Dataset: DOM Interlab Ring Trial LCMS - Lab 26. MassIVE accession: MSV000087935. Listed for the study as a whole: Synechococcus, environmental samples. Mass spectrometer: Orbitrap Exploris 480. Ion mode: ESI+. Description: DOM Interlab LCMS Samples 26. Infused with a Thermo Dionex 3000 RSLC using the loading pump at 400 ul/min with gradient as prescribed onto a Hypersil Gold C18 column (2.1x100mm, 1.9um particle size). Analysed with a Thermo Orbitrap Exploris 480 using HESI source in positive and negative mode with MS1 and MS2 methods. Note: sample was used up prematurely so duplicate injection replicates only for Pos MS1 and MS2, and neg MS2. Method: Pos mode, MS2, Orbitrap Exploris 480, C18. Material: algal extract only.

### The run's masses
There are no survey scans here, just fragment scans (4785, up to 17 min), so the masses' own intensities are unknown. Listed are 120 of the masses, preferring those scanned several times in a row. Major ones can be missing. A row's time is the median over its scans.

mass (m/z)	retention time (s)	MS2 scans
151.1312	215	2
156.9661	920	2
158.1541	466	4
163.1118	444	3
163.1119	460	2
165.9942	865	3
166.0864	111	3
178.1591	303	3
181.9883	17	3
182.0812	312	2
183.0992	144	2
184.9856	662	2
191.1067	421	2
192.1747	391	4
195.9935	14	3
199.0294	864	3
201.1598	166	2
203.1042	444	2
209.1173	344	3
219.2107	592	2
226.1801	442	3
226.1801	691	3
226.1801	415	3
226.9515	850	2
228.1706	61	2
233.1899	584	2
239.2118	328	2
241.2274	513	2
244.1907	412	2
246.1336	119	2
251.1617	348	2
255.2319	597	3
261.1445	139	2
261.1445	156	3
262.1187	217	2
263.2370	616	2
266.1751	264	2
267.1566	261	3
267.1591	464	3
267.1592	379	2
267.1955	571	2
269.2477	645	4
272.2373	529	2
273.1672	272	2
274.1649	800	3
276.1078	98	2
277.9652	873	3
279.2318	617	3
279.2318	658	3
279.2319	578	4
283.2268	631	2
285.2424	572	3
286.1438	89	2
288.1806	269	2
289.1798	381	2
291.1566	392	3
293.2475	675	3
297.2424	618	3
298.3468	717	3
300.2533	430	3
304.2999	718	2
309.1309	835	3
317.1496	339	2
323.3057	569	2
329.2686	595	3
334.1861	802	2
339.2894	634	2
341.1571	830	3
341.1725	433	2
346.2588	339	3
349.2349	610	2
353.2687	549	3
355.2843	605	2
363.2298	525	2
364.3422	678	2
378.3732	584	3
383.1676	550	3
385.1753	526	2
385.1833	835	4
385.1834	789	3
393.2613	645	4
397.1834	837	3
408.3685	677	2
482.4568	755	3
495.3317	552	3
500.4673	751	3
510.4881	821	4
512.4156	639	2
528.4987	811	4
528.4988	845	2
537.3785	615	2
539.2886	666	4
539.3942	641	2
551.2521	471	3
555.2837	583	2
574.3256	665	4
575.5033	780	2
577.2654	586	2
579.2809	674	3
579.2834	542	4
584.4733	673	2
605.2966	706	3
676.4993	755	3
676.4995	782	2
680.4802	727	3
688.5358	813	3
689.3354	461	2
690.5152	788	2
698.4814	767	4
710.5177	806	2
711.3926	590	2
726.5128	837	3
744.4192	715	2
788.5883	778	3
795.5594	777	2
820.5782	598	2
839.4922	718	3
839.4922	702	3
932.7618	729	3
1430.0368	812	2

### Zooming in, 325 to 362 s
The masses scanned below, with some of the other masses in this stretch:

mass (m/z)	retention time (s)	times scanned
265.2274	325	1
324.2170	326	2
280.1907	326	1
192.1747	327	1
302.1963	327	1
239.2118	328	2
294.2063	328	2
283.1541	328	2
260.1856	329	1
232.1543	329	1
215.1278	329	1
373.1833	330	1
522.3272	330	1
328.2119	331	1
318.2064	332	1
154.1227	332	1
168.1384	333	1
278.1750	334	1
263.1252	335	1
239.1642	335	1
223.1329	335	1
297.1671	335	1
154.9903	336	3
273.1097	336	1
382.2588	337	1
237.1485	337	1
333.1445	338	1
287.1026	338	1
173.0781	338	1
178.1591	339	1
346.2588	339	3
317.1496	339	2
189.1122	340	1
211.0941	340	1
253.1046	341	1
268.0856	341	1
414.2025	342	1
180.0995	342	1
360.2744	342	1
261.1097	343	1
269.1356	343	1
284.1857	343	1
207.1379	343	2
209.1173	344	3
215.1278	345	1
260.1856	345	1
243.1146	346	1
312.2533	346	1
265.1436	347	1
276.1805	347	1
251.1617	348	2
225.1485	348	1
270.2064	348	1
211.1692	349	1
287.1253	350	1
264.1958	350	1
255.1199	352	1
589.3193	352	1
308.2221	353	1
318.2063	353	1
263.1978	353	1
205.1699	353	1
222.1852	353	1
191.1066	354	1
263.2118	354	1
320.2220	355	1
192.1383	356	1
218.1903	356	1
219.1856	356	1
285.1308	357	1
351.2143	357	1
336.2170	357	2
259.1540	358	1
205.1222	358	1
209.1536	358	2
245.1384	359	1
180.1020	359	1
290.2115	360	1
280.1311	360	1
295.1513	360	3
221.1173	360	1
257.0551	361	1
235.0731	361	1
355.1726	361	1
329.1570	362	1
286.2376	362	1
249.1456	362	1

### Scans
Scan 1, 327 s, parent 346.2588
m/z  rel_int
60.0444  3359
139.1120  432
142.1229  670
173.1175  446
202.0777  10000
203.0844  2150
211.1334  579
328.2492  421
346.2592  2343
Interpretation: Low-mass fragments fit 142.1229 C8H16NO+, 60.0444 C2H6NO+.

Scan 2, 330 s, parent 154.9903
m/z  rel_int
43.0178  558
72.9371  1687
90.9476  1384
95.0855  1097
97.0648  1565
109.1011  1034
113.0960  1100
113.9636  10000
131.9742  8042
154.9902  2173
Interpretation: Reads as iron adduct ion (FeC4H7N2O+).

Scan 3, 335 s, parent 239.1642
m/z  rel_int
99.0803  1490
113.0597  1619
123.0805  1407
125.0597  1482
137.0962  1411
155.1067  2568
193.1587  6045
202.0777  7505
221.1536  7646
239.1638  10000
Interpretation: C14H23O3+; most likely C14H22O3 as [M+H]+. No structure assigned.
Peak formulas, by exact mass: 239.1638 C14H23O3+ (precursor); 221.1536 C14H21O2+ (H2O lost); 193.1587 C13H21O+ (CH2O2 lost); 155.1067 C9H15O2+ (C5H8O lost); 137.0962 C9H13O+; 125.0597 C7H9O2+; 123.0805 C8H11O+; 113.0597 C6H9O2+; 99.0803 C6H11O+

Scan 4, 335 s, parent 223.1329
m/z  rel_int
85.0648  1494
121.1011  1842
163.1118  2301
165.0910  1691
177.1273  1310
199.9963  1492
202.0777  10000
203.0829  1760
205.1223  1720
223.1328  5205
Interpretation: C13H19O3+; most likely C13H18O3 as [M+H]+. No structure assigned.

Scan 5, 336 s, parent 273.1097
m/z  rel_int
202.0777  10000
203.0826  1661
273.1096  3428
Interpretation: The ion is C14H18NaO4+. Another ion of the same compound would help confirm this. Much of the strong signal is not assigned to this ion.

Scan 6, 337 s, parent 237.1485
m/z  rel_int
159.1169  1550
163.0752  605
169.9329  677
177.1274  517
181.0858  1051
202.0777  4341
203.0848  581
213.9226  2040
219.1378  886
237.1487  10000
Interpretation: C14H21O3+; most likely C14H20O3 as [M+H]+. No structure assigned.

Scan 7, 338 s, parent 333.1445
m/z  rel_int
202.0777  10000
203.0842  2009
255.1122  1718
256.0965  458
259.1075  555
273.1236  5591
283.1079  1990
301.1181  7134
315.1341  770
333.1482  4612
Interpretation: Best ion formula, uncertain: C17H21N2O5+.
Peak formulas, by exact mass: 333.1482 C17H21N2O5+ (precursor); 315.1341 C17H19N2O4+ (H2O lost); 301.1181 C16H17N2O4+ (CH4O lost); 283.1079 C16H15N2O3+; 273.1236 C15H17N2O3+ (C2H4O2 lost); 259.1075 C14H15N2O3+ (C3H6O2 lost); 256.0965 C15H14NO3+ (C2H7NO2 lost); 255.1122 C15H15N2O2+ (C2H6O3 lost)

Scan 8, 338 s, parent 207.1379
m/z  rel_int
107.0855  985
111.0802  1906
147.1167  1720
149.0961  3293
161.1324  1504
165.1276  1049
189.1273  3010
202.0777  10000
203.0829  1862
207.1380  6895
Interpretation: C13H19O2+; most likely C13H18O2 as [M+H]+. No structure assigned.
Peak formulas, by exact mass: 207.1380 C13H19O2+ (precursor); 189.1273 C13H17O+ (H2O lost); 165.1276 C11H17O+ (C2H2O lost); 161.1324 C12H17+ (CH2O2 lost); 149.0961 C10H13O+ (C3H6O lost); 147.1167 C11H15+ (C2H4O2 lost); 111.0802 C7H11O+ (C6H8O lost); 107.0855 C8H11+

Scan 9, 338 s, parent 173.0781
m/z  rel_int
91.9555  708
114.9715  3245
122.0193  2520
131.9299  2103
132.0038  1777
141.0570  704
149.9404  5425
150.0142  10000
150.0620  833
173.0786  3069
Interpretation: Best ion formula, uncertain: C6H14NaO4+. Much of the strong signal is not assigned to this ion.

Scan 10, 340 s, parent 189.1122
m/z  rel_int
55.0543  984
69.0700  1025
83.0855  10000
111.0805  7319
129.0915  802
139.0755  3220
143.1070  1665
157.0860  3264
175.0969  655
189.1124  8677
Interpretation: Tentatively Suberic acid monomethyl ester, COC(=O)CCCCCCC(=O)O or a related isomer (C9H16O4, [M+H]+).
Possible structures for C9H16O4 [M+H]+ (probability): Suberic acid monomethyl ester, COC(=O)CCCCCCC(=O)O, p=0.34; Azelaic acid, O=C(O)CCCCCCCC(=O)O, p=0.10; none of these, p=0.56
Peak formulas, by exact mass: 189.1124 C9H17O4+ (precursor); 175.0969 C8H15O4+ (CH2 lost); 157.0860 C8H13O3+ (CH4O lost); 143.1070 C8H15O2+ (CH2O2 lost); 139.0755 C8H11O2+; 129.0915 C7H13O2+ (C2H4O2 lost); 111.0805 C7H11O+ (C2H6O3 lost); 83.0855 C6H11+; 69.0700 C5H9+; 55.0543 C4H7+

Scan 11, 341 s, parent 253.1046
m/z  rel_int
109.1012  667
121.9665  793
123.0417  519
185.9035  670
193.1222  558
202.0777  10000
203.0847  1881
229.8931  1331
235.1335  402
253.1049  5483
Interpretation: The ion is C11H18NaO5+. Another ion of the same compound would help confirm this. Much of the strong signal is not assigned to this ion.

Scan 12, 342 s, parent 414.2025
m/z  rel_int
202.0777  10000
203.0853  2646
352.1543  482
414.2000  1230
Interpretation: Best ion formula, uncertain: C22H28N3O5+.
Peak formulas, by exact mass: 414.2000 C22H28N3O5+ (precursor); 352.1543 C21H22NO4+ (CH6N2O lost)

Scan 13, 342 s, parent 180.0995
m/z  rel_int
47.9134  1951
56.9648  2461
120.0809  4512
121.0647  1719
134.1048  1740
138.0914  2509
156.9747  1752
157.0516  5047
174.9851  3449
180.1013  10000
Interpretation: Low-mass fragments fit 138.0914 C8H12NO+.

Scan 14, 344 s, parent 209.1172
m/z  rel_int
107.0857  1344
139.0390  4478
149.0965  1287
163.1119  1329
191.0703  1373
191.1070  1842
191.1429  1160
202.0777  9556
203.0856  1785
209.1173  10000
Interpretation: The ion is C12H17O3+.

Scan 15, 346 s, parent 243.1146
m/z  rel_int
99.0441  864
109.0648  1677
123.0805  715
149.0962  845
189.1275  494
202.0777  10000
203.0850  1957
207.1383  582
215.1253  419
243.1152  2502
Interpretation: Low-mass fragments fit 149.0962 C10H13O+, 123.0805 C8H11O+, 109.0648 C7H9O+, 99.0441 C5H7O2+.

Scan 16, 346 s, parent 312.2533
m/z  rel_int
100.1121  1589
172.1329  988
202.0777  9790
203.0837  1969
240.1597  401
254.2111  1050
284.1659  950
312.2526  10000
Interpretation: Low-mass fragments fit 172.1329 C9H18NO2+, 100.1121 C6H14N+.

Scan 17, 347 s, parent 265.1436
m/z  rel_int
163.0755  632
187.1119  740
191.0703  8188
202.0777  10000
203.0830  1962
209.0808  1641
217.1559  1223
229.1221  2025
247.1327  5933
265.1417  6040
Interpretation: Mass differences fit H2O to 247.1327, 2 H2O to 229.1221, C4H8 to 209.0808.

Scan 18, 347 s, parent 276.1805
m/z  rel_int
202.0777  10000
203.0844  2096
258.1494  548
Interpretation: Best ion formula, uncertain: C13H26NO5+. Another ion of the same compound would help confirm this. Much of the strong signal is not assigned to this ion.

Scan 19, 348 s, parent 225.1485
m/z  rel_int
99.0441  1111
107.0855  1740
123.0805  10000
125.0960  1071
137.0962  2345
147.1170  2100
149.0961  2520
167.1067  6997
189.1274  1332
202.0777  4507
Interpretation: C13H21O3+; most likely C13H20O3 as [M+H]+. No structure assigned.
Peak formulas, by exact mass: 189.1274 C13H17O+ (2 H2O lost); 167.1067 C10H15O2+ (C3H6O lost); 149.0961 C10H13O+ (C3H8O2 lost); 147.1170 C11H15+ (C2H6O3 lost); 137.0962 C9H13O+ (C4H8O2 lost); 125.0960 C8H13O+; 123.0805 C8H11O+; 107.0855 C8H11+; 99.0441 C5H7O2+

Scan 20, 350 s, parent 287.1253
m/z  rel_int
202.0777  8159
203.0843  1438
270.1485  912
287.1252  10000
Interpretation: The ion is C15H20NaO4+. Another ion of the same compound would help confirm this.

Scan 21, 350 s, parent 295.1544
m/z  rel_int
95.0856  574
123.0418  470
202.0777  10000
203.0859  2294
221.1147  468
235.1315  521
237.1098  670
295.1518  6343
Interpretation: Formula candidates: C16H23O5+ 0.11. Low-mass fragments fit 95.0856 C7H11+.

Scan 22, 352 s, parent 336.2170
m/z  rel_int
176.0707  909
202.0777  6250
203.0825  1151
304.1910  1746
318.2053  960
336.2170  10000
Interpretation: Formula candidates: C19H30NO4+ 0.78. The first would be C19H29NO4 as [M+H]+. Under C19H30NO4+: assigned ions: 304.1910 C18H26NO3+, 176.0707 C10H10NO2+. Mass differences fit H2O to 318.2053, CH4O to 304.1910.

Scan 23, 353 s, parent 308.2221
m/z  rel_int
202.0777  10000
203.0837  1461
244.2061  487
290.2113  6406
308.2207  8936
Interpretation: Best ion formula, uncertain: C18H30NO3+.

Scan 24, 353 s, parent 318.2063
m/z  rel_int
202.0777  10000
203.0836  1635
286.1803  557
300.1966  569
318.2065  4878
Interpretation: Formula candidates: C19H28NO3+ 0.29.

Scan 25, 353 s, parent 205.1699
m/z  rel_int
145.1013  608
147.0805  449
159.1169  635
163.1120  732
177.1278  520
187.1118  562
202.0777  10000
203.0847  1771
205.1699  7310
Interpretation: Low-mass fragments fit 159.1169 C12H15+, 145.1013 C11H13+.

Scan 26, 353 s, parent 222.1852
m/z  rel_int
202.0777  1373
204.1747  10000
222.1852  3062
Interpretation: C14H24NO+; most likely C14H23NO as [M+H]+. No structure assigned.
Peak formulas, by exact mass: 222.1852 C14H24NO+ (precursor); 204.1747 C14H22N+ (H2O lost)

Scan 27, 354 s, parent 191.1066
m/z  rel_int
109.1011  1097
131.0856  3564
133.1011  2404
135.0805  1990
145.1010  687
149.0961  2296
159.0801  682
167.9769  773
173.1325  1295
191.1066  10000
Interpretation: The ion is C12H15O2+.
Peak formulas, by exact mass: 191.1066 C12H15O2+ (precursor); 159.0801 C11H11O+ (CH4O lost); 149.0961 C10H13O+ (C2H2O lost); 145.1010 C11H13+ (CH2O2 lost); 135.0805 C9H11O+ (C3H4O lost); 133.1011 C10H13+ (C2H2O2 lost); 131.0856 C10H11+ (C2H4O2 lost); 109.1011 C8H13+ (C4H2O2 lost)

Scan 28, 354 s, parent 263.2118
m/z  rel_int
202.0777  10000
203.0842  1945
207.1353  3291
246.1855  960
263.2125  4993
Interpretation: Best ion formula, uncertain: C16H27N2O+. Another ion of the same compound would help confirm this. Much of the strong signal is not assigned to this ion.

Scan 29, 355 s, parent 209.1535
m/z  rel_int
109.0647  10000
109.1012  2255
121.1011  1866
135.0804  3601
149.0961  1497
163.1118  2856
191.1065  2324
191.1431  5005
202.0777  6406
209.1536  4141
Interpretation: The ion is C13H21O2+.
Peak formulas, by exact mass: 209.1536 C13H21O2+ (precursor); 191.1431 C13H19O+ (H2O lost); 163.1118 C11H15O+ (C2H6O lost); 149.0961 C10H13O+ (C3H8O lost); 135.0804 C9H11O+ (C4H10O lost); 121.1011 C9H13+ (C4H8O2 lost); 109.1012 C8H13+; 109.0647 C7H9O+

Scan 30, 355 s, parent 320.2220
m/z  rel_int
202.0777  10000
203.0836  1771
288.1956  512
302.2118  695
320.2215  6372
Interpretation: Best ion formula, uncertain: C19H30NO3+. Another ion of the same compound would help confirm this. Much of the strong signal is not assigned to this ion.

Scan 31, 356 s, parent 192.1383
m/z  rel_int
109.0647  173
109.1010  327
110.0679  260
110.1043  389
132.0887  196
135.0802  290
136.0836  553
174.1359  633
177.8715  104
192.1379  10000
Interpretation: Low-mass fragments fit 135.0802 C9H11O+, 109.1010 C8H13+, 109.0647 C7H9O+.

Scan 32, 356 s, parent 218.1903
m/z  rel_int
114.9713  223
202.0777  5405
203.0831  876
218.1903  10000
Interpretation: Best ion formula, uncertain: C15H24N+.

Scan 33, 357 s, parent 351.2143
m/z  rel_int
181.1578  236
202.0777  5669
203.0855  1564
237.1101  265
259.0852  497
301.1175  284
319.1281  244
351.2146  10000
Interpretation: Best ion formula, uncertain: C18H32NaO5+. This spectrum alone may not be enough to confirm it.

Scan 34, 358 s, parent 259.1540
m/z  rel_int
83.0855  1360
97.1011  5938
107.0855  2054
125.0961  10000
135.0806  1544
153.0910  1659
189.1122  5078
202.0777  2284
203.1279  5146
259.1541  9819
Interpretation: Level 3: related to the [M+H]+ ion of Diethyl 2-methyl-3-oxosuccinate, CCOC(=O)C(=O)C(C)C(=O)OCC, with +C4H8 (+56.0626 Da). So [M+H]+ of C13H22O5. The scaffold is a hypothesis.
Peak formulas, by exact mass: 259.1541 C13H23O5+ (precursor); 203.1279 C10H19O4+ (C3H4O lost); 153.0910 C9H13O2+; 135.0806 C9H11O+; 125.0961 C8H13O+; 107.0855 C8H11+; 97.1011 C7H13+; 83.0855 C6H11+

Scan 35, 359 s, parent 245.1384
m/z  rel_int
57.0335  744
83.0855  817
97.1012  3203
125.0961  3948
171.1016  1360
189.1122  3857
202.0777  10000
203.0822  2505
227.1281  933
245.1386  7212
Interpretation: The ion is C12H21O5+. Another ion of the same compound would help confirm this.

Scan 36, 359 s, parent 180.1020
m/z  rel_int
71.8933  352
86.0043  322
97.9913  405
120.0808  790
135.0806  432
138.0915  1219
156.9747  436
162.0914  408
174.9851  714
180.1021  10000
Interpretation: C10H14NO2+; most likely C10H13NO2 as [M+H]+. No structure assigned.
Peak formulas, by exact mass: 180.1021 C10H14NO2+ (precursor); 162.0914 C10H12NO+ (H2O lost); 138.0915 C8H12NO+ (C2H2O lost); 135.0806 C9H11O+ (CH3NO lost); 120.0808 C8H10N+ (C2H4O2 lost)

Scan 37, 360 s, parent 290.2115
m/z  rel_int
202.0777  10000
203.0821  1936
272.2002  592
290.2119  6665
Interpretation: Best ion formula, uncertain: C18H28NO2+. Much of the strong signal is not assigned to this ion.

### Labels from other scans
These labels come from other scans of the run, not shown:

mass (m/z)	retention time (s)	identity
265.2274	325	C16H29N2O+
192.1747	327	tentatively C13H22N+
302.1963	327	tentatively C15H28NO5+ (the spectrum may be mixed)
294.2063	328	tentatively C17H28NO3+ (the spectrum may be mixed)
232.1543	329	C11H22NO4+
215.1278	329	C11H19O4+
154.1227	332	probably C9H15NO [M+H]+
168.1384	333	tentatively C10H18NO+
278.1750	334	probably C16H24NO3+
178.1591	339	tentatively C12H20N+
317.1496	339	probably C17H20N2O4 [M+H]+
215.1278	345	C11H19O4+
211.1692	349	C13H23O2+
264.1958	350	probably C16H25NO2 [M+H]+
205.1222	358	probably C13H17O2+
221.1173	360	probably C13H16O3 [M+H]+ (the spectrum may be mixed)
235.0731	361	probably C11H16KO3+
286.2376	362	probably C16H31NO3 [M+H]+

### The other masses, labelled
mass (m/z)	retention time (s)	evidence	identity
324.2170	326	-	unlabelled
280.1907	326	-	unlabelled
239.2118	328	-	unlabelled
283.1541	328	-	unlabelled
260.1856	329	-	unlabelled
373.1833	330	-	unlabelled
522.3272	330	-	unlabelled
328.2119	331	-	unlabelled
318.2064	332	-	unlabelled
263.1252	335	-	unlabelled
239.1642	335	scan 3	probably C14H22O3 [M+H]+
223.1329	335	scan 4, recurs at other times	probably C13H18O3 [M+H]+ (perhaps background, or a peak's tail)
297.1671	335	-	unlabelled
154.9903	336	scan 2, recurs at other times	probably an iron adduct ion (perhaps background, or a peak's tail)
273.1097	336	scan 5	probably C14H18NaO4+ (the spectrum may be mixed)
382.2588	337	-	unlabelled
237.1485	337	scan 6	probably C14H20O3 [M+H]+
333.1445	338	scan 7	tentatively C17H21N2O5+
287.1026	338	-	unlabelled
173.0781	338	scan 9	tentatively C6H14NaO4+ (the spectrum may be mixed)
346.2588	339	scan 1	unlabelled
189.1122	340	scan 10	tentatively Suberic acid monomethyl ester or an isomer, C9H16O4 [M+H]+
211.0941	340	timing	probably [M+Na]+ of the molecule that gives 189.1122 (tentatively Suberic acid monomethyl ester or an isomer)
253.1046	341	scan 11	probably C11H18NaO5+ (the spectrum may be mixed)
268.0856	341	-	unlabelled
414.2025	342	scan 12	tentatively C22H28N3O5+
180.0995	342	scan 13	unlabelled
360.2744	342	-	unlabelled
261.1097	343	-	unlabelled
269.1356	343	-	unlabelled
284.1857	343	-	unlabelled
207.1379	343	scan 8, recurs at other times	probably C13H18O2 [M+H]+ (perhaps background, or a peak's tail)
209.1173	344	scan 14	probably C12H17O3+
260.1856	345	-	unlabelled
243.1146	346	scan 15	unlabelled
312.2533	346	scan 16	unlabelled
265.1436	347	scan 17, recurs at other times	unlabelled (perhaps background, or a peak's tail)
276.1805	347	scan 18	tentatively C13H26NO5+ (the spectrum may be mixed)
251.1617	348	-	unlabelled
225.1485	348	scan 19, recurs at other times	probably C13H20O3 [M+H]+ (perhaps background, or a peak's tail)
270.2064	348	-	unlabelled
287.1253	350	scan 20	probably C15H20NaO4+
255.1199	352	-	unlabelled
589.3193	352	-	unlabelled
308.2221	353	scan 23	tentatively C18H30NO3+
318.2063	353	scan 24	unlabelled
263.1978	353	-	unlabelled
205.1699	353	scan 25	unlabelled
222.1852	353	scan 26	probably C14H23NO [M+H]+
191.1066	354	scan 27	C12H15O2+
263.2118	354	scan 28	tentatively C16H27N2O+ (the spectrum may be mixed)
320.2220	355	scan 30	tentatively C19H30NO3+ (the spectrum may be mixed)
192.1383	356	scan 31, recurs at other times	unlabelled (perhaps background, or a peak's tail)
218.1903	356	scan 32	tentatively C15H24N+
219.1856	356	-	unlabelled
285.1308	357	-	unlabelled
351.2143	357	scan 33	tentatively C18H32NaO5+
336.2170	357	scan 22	unlabelled
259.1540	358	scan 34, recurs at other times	probably C13H22O5 [M+H]+ (perhaps background, or a peak's tail)
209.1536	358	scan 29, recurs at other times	C13H21O2+ (perhaps background, or a peak's tail)
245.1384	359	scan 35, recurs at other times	probably C12H21O5+ (perhaps background, or a peak's tail)
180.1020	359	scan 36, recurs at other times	probably C10H13NO2 [M+H]+ (perhaps background, or a peak's tail)
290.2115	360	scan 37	tentatively C18H28NO2+ (the spectrum may be mixed)
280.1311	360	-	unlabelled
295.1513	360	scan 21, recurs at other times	unlabelled (perhaps background, or a peak's tail)
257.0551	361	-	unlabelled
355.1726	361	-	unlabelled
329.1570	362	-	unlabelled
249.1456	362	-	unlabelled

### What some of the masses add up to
- At 340 s, 2 masses probably come from one molecule, tentatively Suberic acid monomethyl ester or an isomer (C9H16O4): 189.1122 [M+H]+ and 211.0941 [M+Na]+.